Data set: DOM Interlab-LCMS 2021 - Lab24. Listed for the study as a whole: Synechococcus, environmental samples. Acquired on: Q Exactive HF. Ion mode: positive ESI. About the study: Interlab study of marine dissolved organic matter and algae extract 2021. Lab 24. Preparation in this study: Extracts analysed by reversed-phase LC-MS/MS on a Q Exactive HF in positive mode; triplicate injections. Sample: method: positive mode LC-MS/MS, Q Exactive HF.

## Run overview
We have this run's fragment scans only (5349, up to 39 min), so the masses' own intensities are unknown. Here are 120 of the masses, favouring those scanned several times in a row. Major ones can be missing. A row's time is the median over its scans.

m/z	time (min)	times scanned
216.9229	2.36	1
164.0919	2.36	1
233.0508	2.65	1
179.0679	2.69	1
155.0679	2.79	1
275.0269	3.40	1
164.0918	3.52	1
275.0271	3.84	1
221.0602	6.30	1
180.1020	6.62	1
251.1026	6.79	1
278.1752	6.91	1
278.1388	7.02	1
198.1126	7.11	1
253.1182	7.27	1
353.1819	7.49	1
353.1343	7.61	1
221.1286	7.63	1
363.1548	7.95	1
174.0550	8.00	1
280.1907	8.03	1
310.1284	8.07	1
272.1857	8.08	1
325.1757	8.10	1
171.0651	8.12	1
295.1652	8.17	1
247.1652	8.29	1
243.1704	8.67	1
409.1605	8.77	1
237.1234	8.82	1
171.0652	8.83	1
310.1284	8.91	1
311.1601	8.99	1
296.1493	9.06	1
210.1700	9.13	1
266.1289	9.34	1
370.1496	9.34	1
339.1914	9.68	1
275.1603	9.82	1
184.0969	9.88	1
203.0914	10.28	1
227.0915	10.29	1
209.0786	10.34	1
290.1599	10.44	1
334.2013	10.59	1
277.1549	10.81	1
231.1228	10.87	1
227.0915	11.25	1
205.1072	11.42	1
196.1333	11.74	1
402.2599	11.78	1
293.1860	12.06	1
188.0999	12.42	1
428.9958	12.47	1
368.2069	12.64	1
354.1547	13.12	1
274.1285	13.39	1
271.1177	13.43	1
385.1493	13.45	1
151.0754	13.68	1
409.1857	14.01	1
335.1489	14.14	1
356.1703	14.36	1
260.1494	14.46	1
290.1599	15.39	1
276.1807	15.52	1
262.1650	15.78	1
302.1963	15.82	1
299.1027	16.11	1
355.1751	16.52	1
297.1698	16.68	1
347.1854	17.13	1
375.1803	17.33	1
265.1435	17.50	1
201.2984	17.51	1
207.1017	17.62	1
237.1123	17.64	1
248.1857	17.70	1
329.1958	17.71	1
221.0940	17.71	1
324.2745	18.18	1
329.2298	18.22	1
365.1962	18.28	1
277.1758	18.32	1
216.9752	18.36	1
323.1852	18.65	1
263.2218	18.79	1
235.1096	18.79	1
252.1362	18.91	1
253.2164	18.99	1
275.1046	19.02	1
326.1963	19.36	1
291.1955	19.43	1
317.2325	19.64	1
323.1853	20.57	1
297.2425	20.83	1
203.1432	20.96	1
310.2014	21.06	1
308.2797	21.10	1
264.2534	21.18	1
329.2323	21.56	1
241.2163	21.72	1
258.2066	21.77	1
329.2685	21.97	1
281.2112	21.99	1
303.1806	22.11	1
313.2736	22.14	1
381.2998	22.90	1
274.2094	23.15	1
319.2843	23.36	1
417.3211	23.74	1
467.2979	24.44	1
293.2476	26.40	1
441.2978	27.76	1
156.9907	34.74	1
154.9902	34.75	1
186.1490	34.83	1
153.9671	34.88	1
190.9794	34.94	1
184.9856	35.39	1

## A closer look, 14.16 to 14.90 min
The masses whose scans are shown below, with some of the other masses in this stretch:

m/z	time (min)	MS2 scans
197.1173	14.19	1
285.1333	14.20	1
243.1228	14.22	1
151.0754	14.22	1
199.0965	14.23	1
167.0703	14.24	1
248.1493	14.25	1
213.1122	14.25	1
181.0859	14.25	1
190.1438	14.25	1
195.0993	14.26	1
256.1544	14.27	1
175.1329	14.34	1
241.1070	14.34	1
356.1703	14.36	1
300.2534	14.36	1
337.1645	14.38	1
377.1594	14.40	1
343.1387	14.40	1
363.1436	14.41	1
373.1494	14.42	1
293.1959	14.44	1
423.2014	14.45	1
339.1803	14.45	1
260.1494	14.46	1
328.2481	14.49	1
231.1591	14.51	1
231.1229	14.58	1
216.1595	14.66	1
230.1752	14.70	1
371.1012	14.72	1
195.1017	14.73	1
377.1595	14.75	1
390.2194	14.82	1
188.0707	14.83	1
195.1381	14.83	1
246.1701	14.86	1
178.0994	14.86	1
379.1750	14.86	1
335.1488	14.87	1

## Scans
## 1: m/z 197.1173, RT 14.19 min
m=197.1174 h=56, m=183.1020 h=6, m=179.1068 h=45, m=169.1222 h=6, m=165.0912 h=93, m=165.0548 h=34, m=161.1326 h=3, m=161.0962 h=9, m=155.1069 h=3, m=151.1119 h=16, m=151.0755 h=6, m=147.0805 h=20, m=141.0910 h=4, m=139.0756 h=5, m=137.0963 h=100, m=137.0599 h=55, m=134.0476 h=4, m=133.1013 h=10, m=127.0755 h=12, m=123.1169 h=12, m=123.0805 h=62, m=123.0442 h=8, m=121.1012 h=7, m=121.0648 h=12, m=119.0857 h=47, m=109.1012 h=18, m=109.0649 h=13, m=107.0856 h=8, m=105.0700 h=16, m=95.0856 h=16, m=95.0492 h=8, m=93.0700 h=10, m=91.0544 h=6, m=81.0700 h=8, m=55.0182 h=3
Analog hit: Methyl jasmonate | CCC=CCC1C(=O)CCC1CC(=O)OC | [M+H]+ | delta -28.0313 | -C2H4. 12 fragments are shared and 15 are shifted. Ion C11H17O3+, neutral C11H16O3. Treat the relationship as a lead only.
Annotated peaks:
197.1174 C11H17O3+ precursor
179.1068 C11H15O2+ loss of H2O
165.0912 C10H13O2+ loss of CH4O
161.0962 C11H13O+ loss of 2 H2O
151.1119 C10H15O+ loss of CH2O2
151.0755 C9H11O2+ loss of C2H6O
147.0805 C10H11O+
137.0963 C9H13O+ loss of C2H4O2
137.0599 C8H9O2+ loss of C3H8O
133.1013 C10H13+ loss of CH2O2 + H2O
123.1169 C9H15+ loss of C2H2O3
123.0805 C8H11O+ loss of C3H6O2
123.0442 C7H7O2+ loss of C4H10O
121.1012 C9H13+ loss of C2H4O3
121.0648 C8H9O+ loss of C3H8O2
119.0857 C9H11+ loss of C2H6O3
109.1012 C8H13+ loss of C3H4O3
109.0649 C7H9O+ loss of C4H8O2
107.0856 C8H11+ loss of C3H6O3
105.0700 C8H9+ loss of C3H8O3
95.0856 C7H11+
95.0492 C6H7O+
93.0700 C7H9+
91.0544 C7H7+
81.0700 C6H9+
55.0182 C3H3O+

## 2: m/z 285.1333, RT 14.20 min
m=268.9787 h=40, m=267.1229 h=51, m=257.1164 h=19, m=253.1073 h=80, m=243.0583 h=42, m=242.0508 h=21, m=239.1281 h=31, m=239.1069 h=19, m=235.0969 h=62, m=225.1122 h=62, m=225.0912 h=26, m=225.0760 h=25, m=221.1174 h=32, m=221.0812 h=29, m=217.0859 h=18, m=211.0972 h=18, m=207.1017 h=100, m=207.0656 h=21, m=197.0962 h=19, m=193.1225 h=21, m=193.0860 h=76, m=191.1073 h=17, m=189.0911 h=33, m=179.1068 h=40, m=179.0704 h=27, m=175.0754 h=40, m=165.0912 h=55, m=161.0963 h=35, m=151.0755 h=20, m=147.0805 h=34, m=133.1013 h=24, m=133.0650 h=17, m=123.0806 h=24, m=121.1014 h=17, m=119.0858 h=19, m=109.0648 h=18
C14H21O6+; most likely C14H20O6 as [M+H]+. No structure assigned.
Annotated peaks:
267.1229 C14H19O5+ loss of H2O
253.1073 C13H17O5+ loss of CH4O
239.1281 C13H19O4+ loss of CH2O2
235.0969 C13H15O4+
225.1122 C12H17O4+ loss of C2H4O2
225.0760 C11H13O5+ loss of C3H8O
221.1174 C13H17O3+ loss of CH2O2 + H2O
221.0812 C12H13O4+
217.0859 C13H13O3+
211.0972 C11H15O4+ loss of C3H6O2
207.1017 C12H15O3+ loss of C2H6O3
207.0656 C11H11O4+
193.1225 C12H17O2+ loss of C2H4O4
193.0860 C11H13O3+ loss of C3H8O3
191.1073 C12H15O2+ loss of C2H6O4
189.0911 C12H13O2+
179.1068 C11H15O2+
179.0704 C10H11O3+
175.0754 C11H11O2+
165.0912 C10H13O2+
161.0963 C11H13O+
151.0755 C9H11O2+
147.0805 C10H11O+
133.1013 C10H13+
133.0650 C9H9O+
123.0806 C8H11O+
121.1014 C9H13+
119.0858 C9H11+
109.0648 C7H9O+

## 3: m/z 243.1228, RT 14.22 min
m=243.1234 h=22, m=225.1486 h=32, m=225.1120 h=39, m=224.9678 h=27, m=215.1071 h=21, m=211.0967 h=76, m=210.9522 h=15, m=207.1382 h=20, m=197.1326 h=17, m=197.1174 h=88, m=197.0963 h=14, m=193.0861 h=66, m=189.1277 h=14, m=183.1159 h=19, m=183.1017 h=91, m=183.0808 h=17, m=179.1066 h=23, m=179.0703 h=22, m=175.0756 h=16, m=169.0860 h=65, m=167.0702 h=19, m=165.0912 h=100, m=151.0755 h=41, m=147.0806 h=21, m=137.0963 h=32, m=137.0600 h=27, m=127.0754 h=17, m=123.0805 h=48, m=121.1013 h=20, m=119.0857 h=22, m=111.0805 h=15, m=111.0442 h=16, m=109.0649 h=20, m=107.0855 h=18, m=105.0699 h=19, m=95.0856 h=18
C12H19O5+; most likely C12H18O5 as [M+H]+. No structure assigned.
Annotated peaks:
243.1234 C12H19O5+ precursor
225.1120 C12H17O4+ loss of H2O
211.0967 C11H15O4+ loss of CH4O
197.1174 C11H17O3+ loss of CH2O2
193.0861 C11H13O3+
183.1017 C10H15O3+ loss of C2H4O2
179.1066 C11H15O2+ loss of CH2O2 + H2O
179.0703 C10H11O3+
175.0756 C11H11O2+
169.0860 C9H13O3+ loss of C3H6O2
167.0702 C9H11O3+ loss of C3H8O2
165.0912 C10H13O2+ loss of C2H6O3
151.0755 C9H11O2+ loss of C3H8O3
147.0806 C10H11O+
137.0963 C9H13O+
137.0600 C8H9O2+
127.0754 C7H11O2+
123.0805 C8H11O+
121.1013 C9H13+
119.0857 C9H11+
111.0805 C7H11O+
111.0442 C6H7O2+
109.0649 C7H9O+
107.0855 C8H11+
105.0699 C8H9+
95.0856 C7H11+

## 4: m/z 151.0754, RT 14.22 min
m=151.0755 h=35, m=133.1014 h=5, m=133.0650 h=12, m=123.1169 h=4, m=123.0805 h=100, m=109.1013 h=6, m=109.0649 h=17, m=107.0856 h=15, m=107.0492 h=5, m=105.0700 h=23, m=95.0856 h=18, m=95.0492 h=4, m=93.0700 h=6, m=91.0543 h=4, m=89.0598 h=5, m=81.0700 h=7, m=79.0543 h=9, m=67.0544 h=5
Composition C9H11O2+; not identified further.
Annotated peaks:
151.0755 C9H11O2+ precursor
133.0650 C9H9O+ loss of H2O
123.0805 C8H11O+ loss of CO
109.0649 C7H9O+ loss of C2H2O
107.0856 C8H11+ loss of CO2
107.0492 C7H7O+ loss of C2H4O
105.0700 C8H9+ loss of CH2O2
95.0856 C7H11+ loss of C2O2
93.0700 C7H9+ loss of C2H2O2
91.0543 C7H7+ loss of C2H4O2
81.0700 C6H9+ loss of C3H2O2
79.0543 C6H7+ loss of C3H4O2
67.0544 C5H7+ loss of C4H4O2

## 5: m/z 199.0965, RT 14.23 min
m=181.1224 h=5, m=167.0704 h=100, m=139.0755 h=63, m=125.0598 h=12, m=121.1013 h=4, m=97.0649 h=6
Composition C10H15O4+; not identified further.
Annotated peaks:
167.0704 C9H11O3+ loss of CH4O
139.0755 C8H11O2+ loss of C2H4O2
125.0598 C7H9O2+ loss of C3H6O2
97.0649 C6H9O+

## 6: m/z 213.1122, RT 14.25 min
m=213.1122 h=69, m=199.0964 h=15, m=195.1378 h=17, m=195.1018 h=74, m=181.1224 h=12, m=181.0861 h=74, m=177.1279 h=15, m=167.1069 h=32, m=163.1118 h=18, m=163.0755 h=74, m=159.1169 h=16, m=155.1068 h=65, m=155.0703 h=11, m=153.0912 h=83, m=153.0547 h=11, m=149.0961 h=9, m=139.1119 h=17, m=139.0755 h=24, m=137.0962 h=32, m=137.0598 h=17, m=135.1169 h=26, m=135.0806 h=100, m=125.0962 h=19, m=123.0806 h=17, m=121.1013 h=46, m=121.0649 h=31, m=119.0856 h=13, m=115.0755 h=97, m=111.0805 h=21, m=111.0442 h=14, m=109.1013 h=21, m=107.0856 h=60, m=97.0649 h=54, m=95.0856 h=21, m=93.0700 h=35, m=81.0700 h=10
Composition C11H17O4+; not identified further.
Annotated peaks:
213.1122 C11H17O4+ precursor
199.0964 C10H15O4+ loss of CH2
195.1018 C11H15O3+ loss of H2O
181.0861 C10H13O3+ loss of CH4O
167.1069 C10H15O2+ loss of CH2O2
163.0755 C10H11O2+
155.1068 C9H15O2+ loss of C2H2O2
155.0703 C8H11O3+ loss of C3H6O
153.0912 C9H13O2+ loss of C2H4O2
153.0547 C8H9O3+ loss of C3H8O
149.0961 C10H13O+ loss of CH2O2 + H2O
139.1119 C9H15O+ loss of C2H2O3
139.0755 C8H11O2+ loss of C3H6O2
137.0962 C9H13O+ loss of C2H4O3
137.0598 C8H9O2+ loss of C3H8O2
135.1169 C10H15+ loss of CH2O4
135.0806 C9H11O+ loss of C2H6O3
125.0962 C8H13O+ loss of C3H4O3
123.0806 C8H11O+ loss of C3H6O3
121.1013 C9H13+ loss of C2H4O4
121.0649 C8H9O+ loss of C3H8O3
119.0856 C9H11+ loss of C2H6O4
115.0755 C6H11O2+ loss of C5H6O2
111.0805 C7H11O+
111.0442 C6H7O2+
109.1013 C8H13+
107.0856 C8H11+
97.0649 C6H9O+
95.0856 C7H11+
93.0700 C7H9+
81.0700 C6H9+

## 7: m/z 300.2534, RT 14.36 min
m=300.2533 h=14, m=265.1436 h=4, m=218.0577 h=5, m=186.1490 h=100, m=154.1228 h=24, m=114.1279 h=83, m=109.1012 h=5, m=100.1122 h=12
Best ion formula, uncertain: C17H34NO3+.
Annotated peaks:
300.2533 C17H34NO3+ precursor
186.1490 C10H20NO2+
154.1228 C9H16NO+
114.1279 C7H16N+
109.1012 C8H13+
100.1122 C6H14N+

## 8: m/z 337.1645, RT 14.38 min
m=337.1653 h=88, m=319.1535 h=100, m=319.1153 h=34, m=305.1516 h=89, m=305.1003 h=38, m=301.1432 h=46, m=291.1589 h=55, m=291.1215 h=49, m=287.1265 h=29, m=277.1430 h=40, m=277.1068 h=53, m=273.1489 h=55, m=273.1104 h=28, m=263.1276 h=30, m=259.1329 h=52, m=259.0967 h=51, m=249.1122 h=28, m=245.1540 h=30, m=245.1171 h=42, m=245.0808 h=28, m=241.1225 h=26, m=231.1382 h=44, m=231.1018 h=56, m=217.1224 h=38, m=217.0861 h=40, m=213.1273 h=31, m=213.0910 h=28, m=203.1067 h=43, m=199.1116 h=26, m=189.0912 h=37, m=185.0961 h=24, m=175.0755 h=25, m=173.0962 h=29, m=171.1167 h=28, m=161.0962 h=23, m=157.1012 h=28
C18H25O6+; most likely C18H24O6 as [M+H]+. No structure assigned. This scan alone may not settle the call.
Structure candidates for C18H24O6 [M+H]+, most likely first:
CCCC1C2=C(CCC3=C(CC1CC)C(=O)OC3O)C(O)OC2=O (25%)
CCC1CC2=C(CCC3=C(C(=O)OC3O)C1CC(C)O)COC2=O (in silico) (3%)
CC(O)C1OC(=O)CC2C3(C)CCCC4(C)C(=O)OC(C43)C3OC132 (in silico) (3%)
other (69%)
Annotated peaks:
337.1653 C18H25O6+ precursor
319.1535 C18H23O5+ loss of H2O
301.1432 C18H21O4+ loss of 2 H2O
291.1589 C17H23O4+ loss of CH2O2
277.1430 C16H21O4+ loss of C2H4O2
277.1068 C15H17O5+ loss of C3H8O
273.1489 C17H21O3+ loss of CH2O2 + H2O
263.1276 C15H19O4+ loss of C3H6O2
259.1329 C16H19O3+ loss of C2H6O3
259.0967 C15H15O4+
249.1122 C14H17O4+ loss of C4H8O2
245.1540 C16H21O2+ loss of C2H4O4
245.1171 C15H17O3+ loss of C3H8O3
241.1225 C16H17O2+
231.1382 C15H19O2+
231.1018 C14H15O3+
217.1224 C14H17O2+
217.0861 C13H13O3+
213.1273 C15H17O+
203.1067 C13H15O2+
199.1116 C14H15O+
189.0912 C12H13O2+
185.0961 C13H13O+
175.0755 C11H11O2+
173.0962 C12H13O+
171.1167 C13H15+
161.0962 C11H13O+
157.1012 C12H13+

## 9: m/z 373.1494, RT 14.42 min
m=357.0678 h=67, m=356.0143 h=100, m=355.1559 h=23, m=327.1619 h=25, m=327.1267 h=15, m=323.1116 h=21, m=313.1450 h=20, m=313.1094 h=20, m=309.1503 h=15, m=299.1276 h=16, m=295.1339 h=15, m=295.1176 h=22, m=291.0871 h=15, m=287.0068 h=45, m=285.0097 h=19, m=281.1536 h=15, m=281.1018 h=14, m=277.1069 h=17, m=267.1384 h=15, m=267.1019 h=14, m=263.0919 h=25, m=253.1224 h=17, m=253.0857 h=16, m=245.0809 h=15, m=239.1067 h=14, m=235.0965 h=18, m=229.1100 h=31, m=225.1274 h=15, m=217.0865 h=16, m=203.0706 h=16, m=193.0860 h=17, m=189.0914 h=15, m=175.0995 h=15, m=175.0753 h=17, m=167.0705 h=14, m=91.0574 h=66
Composition C17H25O9+; not identified further. This scan alone may not settle the call. Much of the strong signal is not assigned to this ion.

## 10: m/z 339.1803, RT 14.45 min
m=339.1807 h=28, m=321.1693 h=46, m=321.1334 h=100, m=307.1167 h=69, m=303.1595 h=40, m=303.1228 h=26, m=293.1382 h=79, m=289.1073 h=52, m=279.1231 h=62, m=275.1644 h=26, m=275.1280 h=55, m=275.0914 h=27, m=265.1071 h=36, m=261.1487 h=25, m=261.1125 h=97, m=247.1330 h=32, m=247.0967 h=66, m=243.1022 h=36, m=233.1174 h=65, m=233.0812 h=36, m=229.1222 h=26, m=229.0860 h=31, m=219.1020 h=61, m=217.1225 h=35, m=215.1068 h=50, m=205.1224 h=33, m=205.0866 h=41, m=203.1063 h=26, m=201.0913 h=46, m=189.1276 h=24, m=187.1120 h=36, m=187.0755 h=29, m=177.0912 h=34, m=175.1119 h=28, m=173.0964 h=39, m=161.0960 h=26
Best ion formula, uncertain: C18H27O6+.
Annotated peaks:
339.1807 C18H27O6+ precursor
321.1693 C18H25O5+ loss of H2O
303.1595 C18H23O4+ loss of 2 H2O
293.1382 C16H21O5+ loss of C2H6O
279.1231 C15H19O5+ loss of C3H8O
275.1644 C17H23O3+ loss of CH2O2 + H2O
275.1280 C16H19O4+
265.1071 C14H17O5+ loss of C4H10O
261.1487 C16H21O3+ loss of C2H6O3
261.1125 C15H17O4+
247.1330 C15H19O3+ loss of C3H8O3
243.1022 C15H15O3+
233.1174 C14H17O3+
229.1222 C15H17O2+
219.1020 C13H15O3+
217.1225 C14H17O2+
205.1224 C13H17O2+
205.0866 C12H13O3+
203.1063 C13H15O2+
189.1276 C13H17O+
187.1120 C13H15O+
177.0912 C11H13O2+
175.1119 C12H15O+
173.0964 C12H13O+
161.0960 C11H13O+

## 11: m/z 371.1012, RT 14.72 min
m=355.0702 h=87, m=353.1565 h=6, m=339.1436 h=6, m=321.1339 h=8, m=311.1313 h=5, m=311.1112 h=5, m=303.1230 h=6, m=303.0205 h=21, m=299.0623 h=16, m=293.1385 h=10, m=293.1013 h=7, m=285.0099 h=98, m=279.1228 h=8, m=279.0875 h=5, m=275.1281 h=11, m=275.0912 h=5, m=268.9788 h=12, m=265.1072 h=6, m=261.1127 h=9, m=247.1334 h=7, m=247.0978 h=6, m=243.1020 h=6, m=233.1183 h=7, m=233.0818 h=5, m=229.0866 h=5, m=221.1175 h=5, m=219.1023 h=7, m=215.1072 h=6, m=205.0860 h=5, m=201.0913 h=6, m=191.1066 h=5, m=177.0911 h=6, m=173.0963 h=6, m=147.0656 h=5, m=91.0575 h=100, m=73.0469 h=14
Reads as siloxane background ion.

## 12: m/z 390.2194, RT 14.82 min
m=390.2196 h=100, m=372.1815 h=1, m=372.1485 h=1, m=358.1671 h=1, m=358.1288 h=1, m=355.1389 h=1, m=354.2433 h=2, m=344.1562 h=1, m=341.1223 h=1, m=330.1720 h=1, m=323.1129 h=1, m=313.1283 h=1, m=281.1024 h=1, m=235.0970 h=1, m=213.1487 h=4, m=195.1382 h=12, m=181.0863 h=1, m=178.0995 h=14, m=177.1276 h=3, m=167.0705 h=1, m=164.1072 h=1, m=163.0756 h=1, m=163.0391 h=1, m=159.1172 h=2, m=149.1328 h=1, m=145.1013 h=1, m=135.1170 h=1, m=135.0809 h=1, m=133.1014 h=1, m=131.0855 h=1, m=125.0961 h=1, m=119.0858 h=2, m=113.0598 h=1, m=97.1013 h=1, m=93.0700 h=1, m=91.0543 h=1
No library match. Ranked ion formulas (unconfirmed): C22H33NO3P+, score 0.27. Neutral losses: HCl to 354.2433. Low-mass fragments fit 167.0705 C9H11O3+, 159.1172 C12H15+, 149.1328 C11H17+, 145.1013 C11H13+, 135.1170 C10H15+, 135.0809 C9H11O+, 133.1014 C10H13+, 131.0855 C10H11+, 125.0961 C8H13O+, 119.0858 C9H11+, 113.0598 C6H9O2+, 97.1013 C7H13+, 93.0700 C7H9+, 91.0543 C7H7+.

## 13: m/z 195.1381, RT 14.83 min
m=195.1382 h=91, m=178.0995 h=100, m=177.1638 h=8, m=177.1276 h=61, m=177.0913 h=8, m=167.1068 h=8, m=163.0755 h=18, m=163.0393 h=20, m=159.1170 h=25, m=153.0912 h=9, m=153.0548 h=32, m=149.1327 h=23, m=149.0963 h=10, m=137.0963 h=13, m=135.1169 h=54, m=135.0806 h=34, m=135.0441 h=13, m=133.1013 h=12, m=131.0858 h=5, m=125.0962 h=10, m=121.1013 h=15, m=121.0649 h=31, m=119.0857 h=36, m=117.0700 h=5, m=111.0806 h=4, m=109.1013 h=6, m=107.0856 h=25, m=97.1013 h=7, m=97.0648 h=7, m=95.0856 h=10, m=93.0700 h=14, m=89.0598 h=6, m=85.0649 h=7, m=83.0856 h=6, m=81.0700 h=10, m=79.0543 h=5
Composition C12H19O2+; not identified further.
Annotated peaks:
195.1382 C12H19O2+ precursor
177.1276 C12H17O+ loss of H2O
167.1068 C10H15O2+ loss of C2H4
159.1170 C12H15+ loss of 2 H2O
153.0912 C9H13O2+ loss of C3H6
149.1327 C11H17+ loss of CH2O2
149.0963 C10H13O+ loss of C2H6O
137.0963 C9H13O+ loss of C3H6O
135.1169 C10H15+ loss of C2H4O2
135.0806 C9H11O+ loss of C3H8O
133.1013 C10H13+ loss of C2H6O2
131.0858 C10H11+
125.0962 C8H13O+ loss of C4H6O
121.1013 C9H13+ loss of C3H6O2
121.0649 C8H9O+ loss of C4H10O
119.0857 C9H11+ loss of C3H8O2
117.0700 C9H9+
111.0806 C7H11O+ loss of C5H8O
109.1013 C8H13+ loss of C4H6O2
107.0856 C8H11+ loss of C4H8O2
97.1013 C7H13+ loss of C5H6O2
97.0648 C6H9O+ loss of C6H10O
95.0856 C7H11+
93.0700 C7H9+
85.0649 C5H9O+
83.0856 C6H11+
81.0700 C6H9+
79.0543 C6H7+

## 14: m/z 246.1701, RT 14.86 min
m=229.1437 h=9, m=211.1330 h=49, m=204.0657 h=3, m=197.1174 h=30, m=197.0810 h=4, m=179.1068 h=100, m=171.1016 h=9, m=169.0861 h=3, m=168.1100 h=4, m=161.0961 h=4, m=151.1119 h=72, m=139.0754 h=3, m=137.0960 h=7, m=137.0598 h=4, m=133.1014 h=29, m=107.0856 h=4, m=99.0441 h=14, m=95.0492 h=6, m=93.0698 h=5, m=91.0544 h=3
Composition C12H24NO4+; not identified further.
Annotated peaks:
229.1437 C12H21O4+ loss of NH3
211.1330 C12H19O3+ loss of H2O + NH3
197.1174 C11H17O3+
179.1068 C11H15O2+
171.1016 C9H15O3+ loss of C3H9NO
161.0961 C11H13O+
151.1119 C10H15O+
137.0960 C9H13O+
133.1014 C10H13+
107.0856 C8H11+
99.0441 C5H7O2+
95.0492 C6H7O+
93.0698 C7H9+

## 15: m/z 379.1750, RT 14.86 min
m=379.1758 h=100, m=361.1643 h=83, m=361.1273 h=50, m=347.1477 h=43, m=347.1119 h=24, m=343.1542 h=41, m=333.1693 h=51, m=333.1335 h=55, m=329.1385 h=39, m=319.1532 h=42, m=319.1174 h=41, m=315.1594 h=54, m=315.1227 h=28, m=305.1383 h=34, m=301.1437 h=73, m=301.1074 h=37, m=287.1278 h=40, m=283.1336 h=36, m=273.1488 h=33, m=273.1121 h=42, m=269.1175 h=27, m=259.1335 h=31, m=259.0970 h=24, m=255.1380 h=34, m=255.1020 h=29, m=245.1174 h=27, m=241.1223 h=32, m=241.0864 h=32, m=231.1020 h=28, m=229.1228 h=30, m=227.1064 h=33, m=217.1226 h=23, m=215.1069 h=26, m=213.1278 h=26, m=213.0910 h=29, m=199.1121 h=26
C20H27O7+; most likely C20H26O7 as [M+H]+. No structure assigned.
Annotated peaks:
379.1758 C20H27O7+ precursor
361.1643 C20H25O6+ loss of H2O
343.1542 C20H23O5+ loss of 2 H2O
333.1693 C19H25O5+ loss of CH2O2
333.1335 C18H21O6+ loss of C2H6O
329.1385 C19H21O5+
319.1174 C17H19O6+ loss of C3H8O
315.1594 C19H23O4+ loss of CH2O2 + H2O
315.1227 C18H19O5+
305.1383 C17H21O5+ loss of C3H6O2
301.1437 C18H21O4+ loss of C2H6O3
301.1074 C17H17O5+
287.1278 C17H19O4+ loss of C3H8O3
283.1336 C18H19O3+
273.1488 C17H21O3+
273.1121 C16H17O4+
269.1175 C17H17O3+
259.1335 C16H19O3+
259.0970 C15H15O4+
255.1380 C17H19O2+
245.1174 C15H17O3+
241.1223 C16H17O2+
231.1020 C14H15O3+
229.1228 C15H17O2+
227.1064 C15H15O2+
217.1226 C14H17O2+
215.1069 C14H15O2+
213.1278 C15H17O+
213.0910 C14H13O2+
199.1121 C14H15O+

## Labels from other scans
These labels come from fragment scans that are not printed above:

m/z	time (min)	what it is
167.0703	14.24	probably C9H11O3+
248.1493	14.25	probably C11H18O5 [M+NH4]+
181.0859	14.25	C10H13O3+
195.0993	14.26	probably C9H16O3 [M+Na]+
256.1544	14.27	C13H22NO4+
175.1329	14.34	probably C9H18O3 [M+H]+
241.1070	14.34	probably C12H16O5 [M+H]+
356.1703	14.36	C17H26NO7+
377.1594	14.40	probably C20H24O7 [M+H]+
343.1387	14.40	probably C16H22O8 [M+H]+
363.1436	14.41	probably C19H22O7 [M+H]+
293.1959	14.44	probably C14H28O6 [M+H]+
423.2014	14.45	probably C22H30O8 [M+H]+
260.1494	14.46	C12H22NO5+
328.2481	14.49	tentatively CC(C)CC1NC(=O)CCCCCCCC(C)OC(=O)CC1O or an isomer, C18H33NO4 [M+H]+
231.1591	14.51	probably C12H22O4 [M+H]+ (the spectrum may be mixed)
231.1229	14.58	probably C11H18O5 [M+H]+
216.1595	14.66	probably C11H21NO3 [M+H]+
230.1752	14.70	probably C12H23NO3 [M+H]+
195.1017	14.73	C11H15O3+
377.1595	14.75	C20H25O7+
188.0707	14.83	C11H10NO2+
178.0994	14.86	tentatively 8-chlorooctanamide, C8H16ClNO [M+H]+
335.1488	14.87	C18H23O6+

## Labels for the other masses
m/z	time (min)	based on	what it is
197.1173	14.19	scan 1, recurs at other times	probably C11H16O3 [M+H]+ (perhaps background, or a peak's tail)
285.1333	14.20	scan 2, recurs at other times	probably C14H20O6 [M+H]+ (perhaps background, or a peak's tail)
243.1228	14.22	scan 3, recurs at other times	probably C12H18O5 [M+H]+ (perhaps background, or a peak's tail)
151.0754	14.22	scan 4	C9H11O2+
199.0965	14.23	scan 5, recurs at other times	C10H15O4+ (perhaps background, or a peak's tail)
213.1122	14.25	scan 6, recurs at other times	C11H17O4+ (perhaps background, or a peak's tail)
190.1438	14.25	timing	probably [M+NH4]+ of the molecule that gives 195.0993 (C9H16O3)
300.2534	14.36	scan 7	tentatively C17H34NO3+
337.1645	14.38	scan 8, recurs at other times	probably C18H24O6 [M+H]+ (perhaps background, or a peak's tail)
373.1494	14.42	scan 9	probably C17H25O9+ (the spectrum may be mixed)
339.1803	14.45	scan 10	tentatively C18H27O6+
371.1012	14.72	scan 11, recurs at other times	probably a siloxane background ion (perhaps background, or a peak's tail)
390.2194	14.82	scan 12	unknown
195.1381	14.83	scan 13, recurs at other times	C12H19O2+ (perhaps background, or a peak's tail)
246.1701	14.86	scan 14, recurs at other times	C12H24NO4+ (perhaps background, or a peak's tail)
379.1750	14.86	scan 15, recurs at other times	probably C20H26O7 [M+H]+ (perhaps background, or a peak's tail)

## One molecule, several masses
- At 14.26 min, 2 masses probably come from one molecule, C9H16O3: 195.0993 [M+Na]+ and 190.1438 [M+NH4]+.